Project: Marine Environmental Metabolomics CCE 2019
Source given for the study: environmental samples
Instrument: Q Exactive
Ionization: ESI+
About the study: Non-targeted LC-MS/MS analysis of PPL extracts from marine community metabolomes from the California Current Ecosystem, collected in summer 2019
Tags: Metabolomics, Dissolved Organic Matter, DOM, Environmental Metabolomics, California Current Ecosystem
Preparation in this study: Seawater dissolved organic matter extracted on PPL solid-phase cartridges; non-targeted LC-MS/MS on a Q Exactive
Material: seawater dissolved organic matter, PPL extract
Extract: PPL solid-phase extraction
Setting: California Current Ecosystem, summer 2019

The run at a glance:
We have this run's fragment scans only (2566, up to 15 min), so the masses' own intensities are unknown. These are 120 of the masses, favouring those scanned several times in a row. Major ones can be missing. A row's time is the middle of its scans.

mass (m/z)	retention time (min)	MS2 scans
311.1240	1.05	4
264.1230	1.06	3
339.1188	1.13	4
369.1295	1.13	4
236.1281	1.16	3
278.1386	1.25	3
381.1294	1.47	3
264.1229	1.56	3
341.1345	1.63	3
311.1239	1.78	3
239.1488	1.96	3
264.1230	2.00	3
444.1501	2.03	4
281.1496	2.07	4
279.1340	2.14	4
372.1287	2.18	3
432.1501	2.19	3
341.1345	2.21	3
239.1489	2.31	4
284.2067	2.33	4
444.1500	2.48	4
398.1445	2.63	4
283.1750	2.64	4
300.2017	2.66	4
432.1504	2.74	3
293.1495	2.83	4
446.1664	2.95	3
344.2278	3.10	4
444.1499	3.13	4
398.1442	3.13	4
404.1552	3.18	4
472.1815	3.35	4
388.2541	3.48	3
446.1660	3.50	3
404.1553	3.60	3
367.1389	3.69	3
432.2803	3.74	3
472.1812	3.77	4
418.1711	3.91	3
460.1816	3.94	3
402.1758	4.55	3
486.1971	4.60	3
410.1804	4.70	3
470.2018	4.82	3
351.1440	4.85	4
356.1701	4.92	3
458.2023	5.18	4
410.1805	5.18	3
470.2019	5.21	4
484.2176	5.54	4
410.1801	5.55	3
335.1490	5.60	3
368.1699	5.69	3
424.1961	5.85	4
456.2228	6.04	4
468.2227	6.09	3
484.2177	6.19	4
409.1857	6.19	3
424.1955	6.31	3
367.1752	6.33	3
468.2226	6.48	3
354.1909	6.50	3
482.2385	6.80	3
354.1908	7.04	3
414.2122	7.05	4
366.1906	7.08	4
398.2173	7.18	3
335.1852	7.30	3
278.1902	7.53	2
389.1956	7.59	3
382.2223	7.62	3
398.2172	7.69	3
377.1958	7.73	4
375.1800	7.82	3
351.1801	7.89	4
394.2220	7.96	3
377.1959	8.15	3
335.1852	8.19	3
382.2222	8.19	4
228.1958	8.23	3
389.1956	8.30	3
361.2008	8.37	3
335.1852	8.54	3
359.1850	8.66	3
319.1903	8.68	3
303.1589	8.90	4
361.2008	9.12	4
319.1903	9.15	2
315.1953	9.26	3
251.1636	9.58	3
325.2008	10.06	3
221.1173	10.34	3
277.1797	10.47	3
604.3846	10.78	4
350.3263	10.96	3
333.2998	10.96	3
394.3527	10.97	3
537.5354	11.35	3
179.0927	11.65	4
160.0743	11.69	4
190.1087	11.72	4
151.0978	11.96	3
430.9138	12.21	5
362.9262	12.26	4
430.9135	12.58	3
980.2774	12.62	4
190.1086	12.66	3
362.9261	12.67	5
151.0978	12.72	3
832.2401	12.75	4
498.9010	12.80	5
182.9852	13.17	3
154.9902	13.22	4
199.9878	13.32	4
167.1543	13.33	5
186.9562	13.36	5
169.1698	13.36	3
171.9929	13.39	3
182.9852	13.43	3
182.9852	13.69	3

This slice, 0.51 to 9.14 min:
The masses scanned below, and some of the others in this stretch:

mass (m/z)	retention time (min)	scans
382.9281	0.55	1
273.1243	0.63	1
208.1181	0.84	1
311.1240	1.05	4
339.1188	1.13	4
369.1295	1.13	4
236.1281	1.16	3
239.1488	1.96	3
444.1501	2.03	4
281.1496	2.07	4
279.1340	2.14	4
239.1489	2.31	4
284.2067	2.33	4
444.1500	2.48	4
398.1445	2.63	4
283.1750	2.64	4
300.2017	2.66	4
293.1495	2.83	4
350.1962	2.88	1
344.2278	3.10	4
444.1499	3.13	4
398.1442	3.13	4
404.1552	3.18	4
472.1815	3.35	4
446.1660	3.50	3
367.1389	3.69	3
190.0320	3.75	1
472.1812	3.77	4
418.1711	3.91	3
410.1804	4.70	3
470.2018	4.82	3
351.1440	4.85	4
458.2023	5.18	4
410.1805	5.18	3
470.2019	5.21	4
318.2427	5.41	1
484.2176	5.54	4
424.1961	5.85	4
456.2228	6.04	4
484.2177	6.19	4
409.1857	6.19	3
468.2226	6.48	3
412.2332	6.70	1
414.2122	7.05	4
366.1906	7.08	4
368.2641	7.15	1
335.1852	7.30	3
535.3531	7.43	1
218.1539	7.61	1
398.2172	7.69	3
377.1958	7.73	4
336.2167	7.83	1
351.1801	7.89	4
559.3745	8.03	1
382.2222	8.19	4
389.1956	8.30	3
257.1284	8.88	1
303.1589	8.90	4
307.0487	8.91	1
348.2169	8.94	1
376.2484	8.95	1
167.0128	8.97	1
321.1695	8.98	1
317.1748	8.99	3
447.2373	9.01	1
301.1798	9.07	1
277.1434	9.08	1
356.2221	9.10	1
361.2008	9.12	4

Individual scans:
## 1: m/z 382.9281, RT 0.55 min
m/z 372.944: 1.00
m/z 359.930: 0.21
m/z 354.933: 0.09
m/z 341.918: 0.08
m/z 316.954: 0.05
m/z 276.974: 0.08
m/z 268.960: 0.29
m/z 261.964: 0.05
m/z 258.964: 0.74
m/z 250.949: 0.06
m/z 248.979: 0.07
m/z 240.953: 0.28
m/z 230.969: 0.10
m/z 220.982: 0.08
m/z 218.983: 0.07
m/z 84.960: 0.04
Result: Reads as inorganic or metal-containing ion. Confidence 0.80.

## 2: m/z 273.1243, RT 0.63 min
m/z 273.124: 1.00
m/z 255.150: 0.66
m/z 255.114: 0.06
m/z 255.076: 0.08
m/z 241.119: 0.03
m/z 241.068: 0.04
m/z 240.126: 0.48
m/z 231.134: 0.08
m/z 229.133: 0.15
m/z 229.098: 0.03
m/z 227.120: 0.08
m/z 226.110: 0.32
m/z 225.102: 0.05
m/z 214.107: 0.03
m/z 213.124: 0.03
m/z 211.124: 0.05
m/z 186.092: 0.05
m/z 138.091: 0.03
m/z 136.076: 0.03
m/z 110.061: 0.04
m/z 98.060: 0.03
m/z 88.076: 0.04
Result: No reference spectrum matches. No formula scored well. Mass differences fit CH2O2 to 227.120. Low-mass fragments fit 110.061 C6H8NO+, 88.076 C4H10NO+.

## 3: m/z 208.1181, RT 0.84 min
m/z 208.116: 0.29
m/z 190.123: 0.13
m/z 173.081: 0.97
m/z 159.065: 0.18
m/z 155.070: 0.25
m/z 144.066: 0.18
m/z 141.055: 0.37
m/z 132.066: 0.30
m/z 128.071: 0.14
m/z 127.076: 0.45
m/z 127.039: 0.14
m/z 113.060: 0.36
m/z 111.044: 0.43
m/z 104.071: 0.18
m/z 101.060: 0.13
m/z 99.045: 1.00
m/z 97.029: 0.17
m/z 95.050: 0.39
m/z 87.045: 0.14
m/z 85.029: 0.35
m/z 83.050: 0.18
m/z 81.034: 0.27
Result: Composition C8H18NO5+; not identified further. Confidence 1.00.
Peak assignments:
- 81.034: C5H5O+
- 83.050: C5H7O+
- 85.029: C4H5O2+
- 87.045: C4H7O2+ loss of C4H11NO3
- 95.050: C6H7O+
- 97.029: C5H5O2+
- 99.045: C5H7O2+
- 101.060: C5H9O2+ loss of C3H9NO3
- 111.044: C6H7O2+
- 113.060: C6H9O2+
- 127.039: C6H7O3+
- 127.076: C7H11O2+
- 141.055: C7H9O3+
- 155.070: C8H11O3+ loss of 2 H2O + NH3
- 159.065: C7H11O4+
- 173.081: C8H13O4+ loss of H2O + NH3
- 208.116: precursor

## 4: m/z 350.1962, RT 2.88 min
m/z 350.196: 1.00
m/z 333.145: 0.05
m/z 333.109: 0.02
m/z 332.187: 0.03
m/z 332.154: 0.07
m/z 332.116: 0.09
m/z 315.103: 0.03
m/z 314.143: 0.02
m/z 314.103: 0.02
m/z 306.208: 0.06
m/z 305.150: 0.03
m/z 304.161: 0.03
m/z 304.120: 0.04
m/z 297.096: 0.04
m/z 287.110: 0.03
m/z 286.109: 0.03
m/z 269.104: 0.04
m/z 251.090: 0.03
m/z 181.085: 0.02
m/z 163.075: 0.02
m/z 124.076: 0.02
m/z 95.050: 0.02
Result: Reads as metal adduct ion. Confidence 0.60.

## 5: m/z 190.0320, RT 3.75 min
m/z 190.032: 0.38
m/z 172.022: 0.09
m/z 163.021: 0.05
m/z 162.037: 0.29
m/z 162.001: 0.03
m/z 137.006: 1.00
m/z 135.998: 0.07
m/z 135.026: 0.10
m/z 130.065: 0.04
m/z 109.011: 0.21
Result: Composition C10H8NOS+; not identified further. Confidence 0.99.
Peak assignments:
- 109.011: C6H5S+ loss of C4H3NO
- 135.026: C8H7S+ loss of C2HNO
- 137.006: C7H5OS+ loss of C3H3N
- 162.037: C9H8NS+ loss of CO
- 163.021: C9H7OS+ loss of HCN
- 172.022: C10H6NS+ loss of H2O
- 190.032: precursor
Ranked candidates for C10H9NO2S [M+H-H2O]+:
- 0.09 2-(2-cyanoethylsulfanyl)benzoic acid, N#CCCSc1ccccc1C(=O)O
- 0.03 2-(1-cyanoethylsulfanyl)benzoic acid, CC(C#N)Sc1ccccc1C(=O)O
- 0.88 something else

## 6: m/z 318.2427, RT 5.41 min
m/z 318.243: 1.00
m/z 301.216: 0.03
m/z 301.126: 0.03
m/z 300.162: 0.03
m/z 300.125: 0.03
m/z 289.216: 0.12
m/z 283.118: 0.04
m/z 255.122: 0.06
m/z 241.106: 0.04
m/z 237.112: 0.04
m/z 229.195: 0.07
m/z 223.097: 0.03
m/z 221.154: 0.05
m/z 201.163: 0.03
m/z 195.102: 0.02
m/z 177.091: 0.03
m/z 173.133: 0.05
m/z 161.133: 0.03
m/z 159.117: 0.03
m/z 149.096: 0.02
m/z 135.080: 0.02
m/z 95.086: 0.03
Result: Composition C20H32NO2+; not identified further. Confidence 0.99.
Peak assignments:
- 95.086: C7H11+
- 135.080: C9H11O+ loss of C11H21NO
- 149.096: C10H13O+ loss of C10H19NO
- 159.117: C12H15+ loss of C8H17NO2
- 161.133: C12H17+ loss of C8H15NO2
- 173.133: C13H17+ loss of C7H15NO2
- 177.091: C11H13O2+ loss of C9H19N
- 221.154: C14H21O2+ loss of C6H11N
- 229.195: C17H25+ loss of C3H7NO2
- 289.216: C19H29O2+ loss of CH3N
- 318.243: precursor

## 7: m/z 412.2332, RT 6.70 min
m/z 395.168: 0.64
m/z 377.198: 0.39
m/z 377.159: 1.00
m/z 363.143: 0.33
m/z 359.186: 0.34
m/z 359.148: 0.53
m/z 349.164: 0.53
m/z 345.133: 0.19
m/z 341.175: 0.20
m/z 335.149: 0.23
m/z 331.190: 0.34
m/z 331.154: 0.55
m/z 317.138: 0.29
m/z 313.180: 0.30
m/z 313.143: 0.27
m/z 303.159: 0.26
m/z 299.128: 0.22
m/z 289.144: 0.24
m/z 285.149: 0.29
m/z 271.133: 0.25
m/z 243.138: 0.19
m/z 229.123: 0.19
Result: Likely formula C21H30O7 ([M+NH4]+, ion C21H34NO7+).

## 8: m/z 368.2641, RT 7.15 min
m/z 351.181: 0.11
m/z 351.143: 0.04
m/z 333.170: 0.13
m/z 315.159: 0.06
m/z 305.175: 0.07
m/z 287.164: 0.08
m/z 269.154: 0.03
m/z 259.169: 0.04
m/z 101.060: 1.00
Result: Likely formula C17H34O7 ([M+NH4]+, ion C17H38NO7+). Confidence 0.91.
Peak assignments:
- 101.060: C5H9O2+

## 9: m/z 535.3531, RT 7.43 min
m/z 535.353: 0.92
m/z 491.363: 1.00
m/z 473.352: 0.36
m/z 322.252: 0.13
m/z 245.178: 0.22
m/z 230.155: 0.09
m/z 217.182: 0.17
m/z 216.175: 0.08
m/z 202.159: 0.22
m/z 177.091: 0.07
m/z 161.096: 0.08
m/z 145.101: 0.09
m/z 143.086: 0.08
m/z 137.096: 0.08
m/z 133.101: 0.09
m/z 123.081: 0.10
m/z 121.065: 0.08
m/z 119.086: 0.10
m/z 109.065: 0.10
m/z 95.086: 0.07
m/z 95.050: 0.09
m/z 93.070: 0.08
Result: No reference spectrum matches. No formula scored well. Low-mass fragments fit 143.086 C11H11+, 123.081 C8H11O+, 121.065 C8H9O+, 119.086 C9H11+, 109.065 C7H9O+, 95.086 C7H11+, 95.050 C6H7O+, 93.070 C7H9+.

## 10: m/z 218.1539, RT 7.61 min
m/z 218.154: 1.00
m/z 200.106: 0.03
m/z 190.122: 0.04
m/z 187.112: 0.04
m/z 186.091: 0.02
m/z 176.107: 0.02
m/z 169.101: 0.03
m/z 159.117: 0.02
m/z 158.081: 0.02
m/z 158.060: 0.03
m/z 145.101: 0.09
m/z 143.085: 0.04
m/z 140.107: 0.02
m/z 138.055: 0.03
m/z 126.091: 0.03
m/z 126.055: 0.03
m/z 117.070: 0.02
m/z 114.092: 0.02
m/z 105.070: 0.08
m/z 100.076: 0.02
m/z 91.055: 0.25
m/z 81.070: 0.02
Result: Composition C14H20NO+; not identified further. Confidence 1.00.
Peak assignments:
- 81.070: C6H9+ loss of C8H11NO
- 91.055: C7H7+ loss of C7H13NO
- 100.076: C5H10NO+ loss of C9H10
- 105.070: C8H9+ loss of C6H11NO
- 114.092: C6H12NO+ loss of C8H8
- 117.070: C9H9+ loss of C5H11NO
- 126.091: C7H12NO+ loss of C7H8
- 140.107: C8H14NO+ loss of C6H6
- 143.085: C11H11+ loss of C3H9NO
- 159.117: C12H15+ loss of C2H5NO
- 169.101: C13H13+
- 176.107: C11H14NO+ loss of C3H6
- 187.112: C13H15O+ loss of CH5N
- 218.154: precursor

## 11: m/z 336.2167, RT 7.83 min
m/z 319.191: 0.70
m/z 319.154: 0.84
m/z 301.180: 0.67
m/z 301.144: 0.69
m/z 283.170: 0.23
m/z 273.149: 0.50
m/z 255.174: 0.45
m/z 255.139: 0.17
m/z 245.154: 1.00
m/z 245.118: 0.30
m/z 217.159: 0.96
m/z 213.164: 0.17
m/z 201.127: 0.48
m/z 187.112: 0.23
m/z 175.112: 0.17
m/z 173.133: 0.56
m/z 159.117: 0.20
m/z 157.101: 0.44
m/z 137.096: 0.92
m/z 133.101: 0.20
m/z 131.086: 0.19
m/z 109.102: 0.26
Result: Likely formula C19H26O4 ([M+NH4]+, ion C19H30NO4+). Confidence 0.95.
Peak assignments:
- 109.102: C8H13+
- 131.086: C10H11+
- 133.101: C10H13+
- 137.096: C9H13O+ loss of C10H17NO3
- 159.117: C12H15+ loss of C7H15NO4
- 173.133: C13H17+ loss of C6H13NO4
- 175.112: C12H15O+ loss of C7H15NO3
- 187.112: C13H15O+ loss of C6H15NO3
- 201.127: C14H17O+ loss of C5H13NO3
- 213.164: C16H21+ loss of C3H9NO4
- 217.159: C15H21O+ loss of C4H9NO3
- 245.154: C16H21O2+ loss of C3H9NO2
- 255.139: C17H19O2+
- 255.174: C18H23O+
- 273.149: C17H21O3+
- 283.170: C19H23O2+ loss of 2 H2O + NH3
- 301.180: C19H25O3+ loss of H2O + NH3
- 319.191: C19H27O4+ loss of NH3

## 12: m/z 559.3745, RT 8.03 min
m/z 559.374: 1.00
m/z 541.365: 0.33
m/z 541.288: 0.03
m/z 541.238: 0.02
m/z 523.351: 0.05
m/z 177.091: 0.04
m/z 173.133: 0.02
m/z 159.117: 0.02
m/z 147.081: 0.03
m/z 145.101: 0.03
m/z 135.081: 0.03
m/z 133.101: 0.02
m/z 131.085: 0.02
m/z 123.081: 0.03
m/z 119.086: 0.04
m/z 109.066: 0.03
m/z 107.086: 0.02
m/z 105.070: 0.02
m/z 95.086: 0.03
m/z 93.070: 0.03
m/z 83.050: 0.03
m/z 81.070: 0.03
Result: Ion formula probably C32H51N2O6+. Confidence 0.71.
Peak assignments:
- 81.070: C6H9+
- 83.050: C5H7O+
- 93.070: C7H9+
- 95.086: C7H11+
- 105.070: C8H9+
- 107.086: C8H11+
- 109.066: C7H9O+
- 119.086: C9H11+
- 123.081: C8H11O+
- 131.085: C10H11+
- 133.101: C10H13+
- 135.081: C9H11O+
- 147.081: C10H11O+
- 159.117: C12H15+
- 173.133: C13H17+
- 177.091: C11H13O2+
- 541.365: C32H49N2O5+ loss of H2O
- 559.374: precursor

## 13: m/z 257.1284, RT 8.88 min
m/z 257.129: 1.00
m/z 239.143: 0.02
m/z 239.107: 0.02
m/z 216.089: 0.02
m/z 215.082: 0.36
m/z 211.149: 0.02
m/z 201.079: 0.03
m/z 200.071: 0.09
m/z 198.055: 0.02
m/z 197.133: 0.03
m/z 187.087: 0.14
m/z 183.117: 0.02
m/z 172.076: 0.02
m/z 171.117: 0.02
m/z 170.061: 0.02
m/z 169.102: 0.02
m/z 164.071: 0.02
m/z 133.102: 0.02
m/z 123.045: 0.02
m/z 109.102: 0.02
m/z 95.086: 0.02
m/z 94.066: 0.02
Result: Level 3: C15H16N2O2 | [M+H]+ | IPPD-Q or isomer | C1=C(NC(C)C)C(=O)C=C(Nc2ccccc2)C1=O.
Peak assignments:
- 94.066: C6H8N+ loss of C9H9NO2
- 123.045: C7H7O2+ loss of C8H10N2
- 164.071: C9H10NO2+ loss of C6H7N
- 170.061: C11H8NO+ loss of C4H9NO
- 172.076: C11H10NO+ loss of C4H7NO
- 187.087: C11H11N2O+ loss of C4H6O
- 198.055: C12H8NO2+ loss of C3H9N
- 200.071: C12H10NO2+ loss of C3H7N
- 215.082: C12H11N2O2+ loss of C3H6
- 257.129: precursor

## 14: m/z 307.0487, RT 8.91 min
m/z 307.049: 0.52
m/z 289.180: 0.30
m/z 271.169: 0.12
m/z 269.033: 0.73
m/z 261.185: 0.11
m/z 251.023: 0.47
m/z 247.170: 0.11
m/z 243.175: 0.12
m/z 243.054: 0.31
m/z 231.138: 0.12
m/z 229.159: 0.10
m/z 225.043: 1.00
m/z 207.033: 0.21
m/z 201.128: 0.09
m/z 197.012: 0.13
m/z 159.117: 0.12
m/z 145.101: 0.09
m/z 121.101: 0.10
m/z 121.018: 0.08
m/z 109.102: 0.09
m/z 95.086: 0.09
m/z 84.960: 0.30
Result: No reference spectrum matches. No formula scored well. Low-mass fragments fit 121.101 C9H13+, 109.102 C8H13+, 95.086 C7H11+.

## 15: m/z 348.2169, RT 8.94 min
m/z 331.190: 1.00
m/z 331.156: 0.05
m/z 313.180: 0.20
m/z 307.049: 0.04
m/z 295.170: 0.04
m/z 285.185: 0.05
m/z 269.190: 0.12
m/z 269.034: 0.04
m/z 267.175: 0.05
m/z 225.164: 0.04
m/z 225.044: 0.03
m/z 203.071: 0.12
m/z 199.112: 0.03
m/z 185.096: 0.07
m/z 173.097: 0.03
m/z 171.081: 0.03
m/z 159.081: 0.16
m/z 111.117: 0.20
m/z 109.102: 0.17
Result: Likely formula C20H26O4 ([M+NH4]+, ion C20H30NO4+).

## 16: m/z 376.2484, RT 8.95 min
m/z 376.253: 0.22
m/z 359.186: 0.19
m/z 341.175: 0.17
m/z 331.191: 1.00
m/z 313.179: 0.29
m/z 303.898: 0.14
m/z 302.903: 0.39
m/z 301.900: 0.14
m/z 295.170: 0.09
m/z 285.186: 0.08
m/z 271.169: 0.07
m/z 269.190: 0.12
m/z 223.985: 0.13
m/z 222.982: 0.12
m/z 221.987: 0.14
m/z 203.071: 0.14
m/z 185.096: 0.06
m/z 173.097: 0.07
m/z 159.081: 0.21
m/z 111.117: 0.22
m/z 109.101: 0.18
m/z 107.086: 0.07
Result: Composition C22H34NO4+; not identified further. Confidence 0.99.
Peak assignments:
- 107.086: C8H11+
- 109.101: C8H13+
- 111.117: C8H15+
- 159.081: C11H11O+
- 185.096: C13H13O+ loss of C9H21NO3
- 203.071: C12H11O3+ loss of C10H23NO
- 269.190: C19H25O+ loss of C3H9NO3
- 285.186: C19H25O2+ loss of C3H9NO2
- 295.170: C20H23O2+
- 331.191: C20H27O4+ loss of C2H7N
- 376.253: precursor

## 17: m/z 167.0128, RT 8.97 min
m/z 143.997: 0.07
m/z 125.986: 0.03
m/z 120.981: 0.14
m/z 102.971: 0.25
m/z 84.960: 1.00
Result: Reads as inorganic or metal-containing ion. Confidence 0.80.

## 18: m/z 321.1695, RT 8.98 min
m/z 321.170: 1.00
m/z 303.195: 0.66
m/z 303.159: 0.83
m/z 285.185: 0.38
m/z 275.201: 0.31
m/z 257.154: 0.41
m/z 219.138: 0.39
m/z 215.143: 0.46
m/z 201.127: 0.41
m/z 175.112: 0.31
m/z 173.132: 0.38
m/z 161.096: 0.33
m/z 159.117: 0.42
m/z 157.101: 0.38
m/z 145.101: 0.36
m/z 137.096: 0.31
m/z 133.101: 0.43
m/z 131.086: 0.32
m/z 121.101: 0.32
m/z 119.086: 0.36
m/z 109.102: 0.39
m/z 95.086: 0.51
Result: Likely formula C18H24O5 ([M+H]+, ion C18H25O5+). Confidence 0.71.
Peak assignments:
- 95.086: C7H11+
- 109.102: C8H13+
- 119.086: C9H11+
- 121.101: C9H13+
- 131.086: C10H11+ loss of C8H14O5
- 133.101: C10H13+ loss of C8H12O5
- 137.096: C9H13O+ loss of C9H12O4
- 159.117: C12H15+ loss of C6H10O5
- 161.096: C11H13O+ loss of C7H12O4
- 173.132: C13H17+ loss of C5H8O5
- 175.112: C12H15O+ loss of C6H10O4
- 215.143: C15H19O+ loss of C3H6O4
- 219.138: C14H19O2+ loss of C4H6O3
- 257.154: C17H21O2+ loss of CH2O2 + H2O
- 303.159: C18H23O4+ loss of H2O
- 321.170: precursor

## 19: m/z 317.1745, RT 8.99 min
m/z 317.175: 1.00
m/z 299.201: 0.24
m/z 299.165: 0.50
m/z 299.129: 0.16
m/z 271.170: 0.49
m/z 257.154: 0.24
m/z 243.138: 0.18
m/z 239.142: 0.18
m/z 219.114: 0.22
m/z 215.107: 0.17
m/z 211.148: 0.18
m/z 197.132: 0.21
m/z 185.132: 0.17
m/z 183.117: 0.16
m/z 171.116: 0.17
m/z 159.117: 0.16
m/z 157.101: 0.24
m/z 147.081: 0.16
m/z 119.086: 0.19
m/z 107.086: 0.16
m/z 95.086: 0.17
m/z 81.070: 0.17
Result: Likely formula C19H24O4 ([M+H]+, ion C19H25O4+). Confidence 0.74.
Peak assignments:
- 81.070: C6H9+
- 95.086: C7H11+
- 107.086: C8H11+
- 119.086: C9H11+ loss of C10H14O4
- 147.081: C10H11O+ loss of C9H14O3
- 159.117: C12H15+ loss of C7H10O4
- 183.117: C14H15+ loss of C5H10O4
- 185.132: C14H17+ loss of C5H8O4
- 197.132: C15H17+ loss of C4H8O4
- 211.148: C16H19+ loss of C3H6O4
- 215.107: C14H15O2+ loss of C5H10O2
- 243.138: C16H19O2+ loss of C3H6O2
- 257.154: C17H21O2+ loss of C2H4O2
- 271.170: C18H23O2+ loss of CH2O2
- 299.165: C19H23O3+ loss of H2O
- 317.175: precursor

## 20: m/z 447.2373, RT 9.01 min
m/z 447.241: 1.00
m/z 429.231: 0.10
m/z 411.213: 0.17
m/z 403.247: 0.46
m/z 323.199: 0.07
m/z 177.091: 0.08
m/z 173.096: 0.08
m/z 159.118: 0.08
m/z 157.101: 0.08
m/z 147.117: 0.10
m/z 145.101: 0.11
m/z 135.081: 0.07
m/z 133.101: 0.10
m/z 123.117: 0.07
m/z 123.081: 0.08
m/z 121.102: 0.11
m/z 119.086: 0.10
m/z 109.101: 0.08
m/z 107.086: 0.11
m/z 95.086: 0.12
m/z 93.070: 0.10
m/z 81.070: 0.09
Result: Likely formula C25H34O7 ([M+H]+, ion C25H35O7+). Confidence 0.71.
Peak assignments:
- 81.070: C6H9+
- 93.070: C7H9+
- 95.086: C7H11+
- 107.086: C8H11+
- 109.101: C8H13+
- 119.086: C9H11+
- 121.102: C9H13+
- 123.081: C8H11O+
- 123.117: C9H15+
- 133.101: C10H13+
- 135.081: C9H11O+
- 147.117: C11H15+
- 159.118: C12H15+
- 177.091: C11H13O2+
- 447.241: precursor

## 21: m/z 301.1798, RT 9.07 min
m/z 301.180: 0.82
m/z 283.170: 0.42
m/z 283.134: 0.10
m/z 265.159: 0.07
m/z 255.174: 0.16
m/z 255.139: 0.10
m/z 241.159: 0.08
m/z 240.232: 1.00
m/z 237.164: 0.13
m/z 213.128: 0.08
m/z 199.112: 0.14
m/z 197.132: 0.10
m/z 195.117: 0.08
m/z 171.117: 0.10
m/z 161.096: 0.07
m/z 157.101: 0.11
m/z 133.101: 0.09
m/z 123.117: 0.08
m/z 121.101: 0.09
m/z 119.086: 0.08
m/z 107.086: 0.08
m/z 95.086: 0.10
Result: Composition C19H25O3+; not identified further.

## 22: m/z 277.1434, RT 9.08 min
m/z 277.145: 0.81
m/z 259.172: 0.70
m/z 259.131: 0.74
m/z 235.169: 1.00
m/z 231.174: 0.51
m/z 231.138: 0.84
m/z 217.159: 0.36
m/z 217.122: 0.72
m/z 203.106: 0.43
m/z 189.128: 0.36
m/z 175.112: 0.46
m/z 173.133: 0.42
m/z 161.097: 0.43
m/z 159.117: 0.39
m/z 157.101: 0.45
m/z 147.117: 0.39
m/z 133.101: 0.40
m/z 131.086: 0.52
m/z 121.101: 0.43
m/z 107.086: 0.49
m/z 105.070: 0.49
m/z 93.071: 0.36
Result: Composition C16H21O4+; not identified further. Confidence 1.00.
Peak assignments:
- 93.071: C7H9+ loss of C9H12O4
- 105.070: C8H9+ loss of C8H12O4
- 107.086: C8H11+ loss of C8H10O4
- 121.101: C9H13+ loss of C7H8O4
- 131.086: C10H11+ loss of C6H10O4
- 133.101: C10H13+ loss of C6H8O4
- 147.117: C11H15+ loss of C5H6O4
- 159.117: C12H15+ loss of C4H6O4
- 161.097: C11H13O+ loss of C5H8O3
- 173.133: C13H17+ loss of C3H4O4
- 175.112: C12H15O+ loss of C4H6O3
- 189.128: C13H17O+ loss of C3H4O3
- 277.145: precursor

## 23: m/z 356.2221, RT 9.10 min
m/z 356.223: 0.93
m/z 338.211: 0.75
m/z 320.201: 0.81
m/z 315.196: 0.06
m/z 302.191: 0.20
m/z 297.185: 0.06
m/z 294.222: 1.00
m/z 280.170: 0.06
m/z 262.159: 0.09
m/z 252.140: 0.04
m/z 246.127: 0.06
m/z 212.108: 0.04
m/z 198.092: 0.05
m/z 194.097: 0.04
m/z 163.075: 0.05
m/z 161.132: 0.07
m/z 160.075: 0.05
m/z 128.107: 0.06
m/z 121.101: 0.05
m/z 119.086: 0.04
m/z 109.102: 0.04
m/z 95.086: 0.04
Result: Composition C22H30NO3+; not identified further.

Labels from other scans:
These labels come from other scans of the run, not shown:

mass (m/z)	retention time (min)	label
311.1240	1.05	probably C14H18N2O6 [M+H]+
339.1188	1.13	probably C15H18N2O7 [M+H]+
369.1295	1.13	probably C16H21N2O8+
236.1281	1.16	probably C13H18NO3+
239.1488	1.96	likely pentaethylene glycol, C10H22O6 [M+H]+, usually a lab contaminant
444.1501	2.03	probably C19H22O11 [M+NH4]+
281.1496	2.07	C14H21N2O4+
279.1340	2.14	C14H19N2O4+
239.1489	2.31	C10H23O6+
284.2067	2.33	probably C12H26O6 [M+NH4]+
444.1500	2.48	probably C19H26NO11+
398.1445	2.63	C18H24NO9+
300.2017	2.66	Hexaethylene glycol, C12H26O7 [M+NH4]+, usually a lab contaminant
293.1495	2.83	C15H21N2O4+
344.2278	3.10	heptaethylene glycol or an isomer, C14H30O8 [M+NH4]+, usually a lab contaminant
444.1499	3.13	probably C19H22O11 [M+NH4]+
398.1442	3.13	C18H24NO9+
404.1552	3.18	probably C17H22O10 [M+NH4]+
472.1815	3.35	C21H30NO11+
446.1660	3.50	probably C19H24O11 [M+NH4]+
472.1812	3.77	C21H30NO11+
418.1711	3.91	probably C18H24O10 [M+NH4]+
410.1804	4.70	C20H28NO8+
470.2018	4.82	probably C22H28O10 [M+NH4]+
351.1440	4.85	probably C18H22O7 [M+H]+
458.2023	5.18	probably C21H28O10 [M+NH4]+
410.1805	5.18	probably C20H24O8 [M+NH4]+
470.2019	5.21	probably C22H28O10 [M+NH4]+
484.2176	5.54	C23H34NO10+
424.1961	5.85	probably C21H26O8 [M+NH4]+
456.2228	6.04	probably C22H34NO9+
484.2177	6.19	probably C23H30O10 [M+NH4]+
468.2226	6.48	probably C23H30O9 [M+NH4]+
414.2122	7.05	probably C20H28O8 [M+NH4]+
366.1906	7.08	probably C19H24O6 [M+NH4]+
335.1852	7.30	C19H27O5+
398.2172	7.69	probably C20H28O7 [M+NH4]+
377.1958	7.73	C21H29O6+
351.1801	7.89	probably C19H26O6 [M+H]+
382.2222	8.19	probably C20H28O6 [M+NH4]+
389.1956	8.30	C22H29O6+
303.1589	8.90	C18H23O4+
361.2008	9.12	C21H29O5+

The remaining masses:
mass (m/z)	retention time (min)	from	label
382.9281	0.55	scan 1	probably an inorganic or metal-containing ion
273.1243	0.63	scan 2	unlabelled
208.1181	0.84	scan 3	C8H18NO5+
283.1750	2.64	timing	probably [M+H]+ of the molecule that gives 300.2017 (Hexaethylene glycol), usually a lab contaminant
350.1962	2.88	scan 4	probably a metal adduct ion
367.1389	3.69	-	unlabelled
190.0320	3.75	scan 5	C10H8NOS+
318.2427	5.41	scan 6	C20H32NO2+
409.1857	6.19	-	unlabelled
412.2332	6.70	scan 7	probably C21H30O7 [M+NH4]+
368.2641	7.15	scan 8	probably C17H34O7 [M+NH4]+
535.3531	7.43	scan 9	unlabelled
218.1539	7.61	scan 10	C14H20NO+
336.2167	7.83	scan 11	probably C19H26O4 [M+NH4]+
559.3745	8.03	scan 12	tentatively C32H51N2O6+
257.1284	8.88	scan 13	tentatively IPPD-Q or an isomer, C15H16N2O2 [M+H]+, usually a lab contaminant
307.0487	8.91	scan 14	unlabelled
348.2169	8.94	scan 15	probably C20H26O4 [M+NH4]+
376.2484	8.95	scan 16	C22H34NO4+
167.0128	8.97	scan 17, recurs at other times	probably an inorganic or metal-containing ion (perhaps background, or a peak's tail)
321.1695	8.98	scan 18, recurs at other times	probably C18H24O5 [M+H]+ (perhaps background, or a peak's tail)
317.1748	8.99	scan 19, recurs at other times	probably C19H24O4 [M+H]+ (perhaps background, or a peak's tail)
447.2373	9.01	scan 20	probably C25H34O7 [M+H]+
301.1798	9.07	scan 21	probably C19H25O3+
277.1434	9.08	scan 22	C16H21O4+
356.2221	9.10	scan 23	probably C22H30NO3+

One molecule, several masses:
- At 2.66 min, 2 masses probably come from one molecule, Hexaethylene glycol (C12H26O7), usually a lab contaminant: 300.2017 [M+NH4]+ and 283.1750 [M+H]+.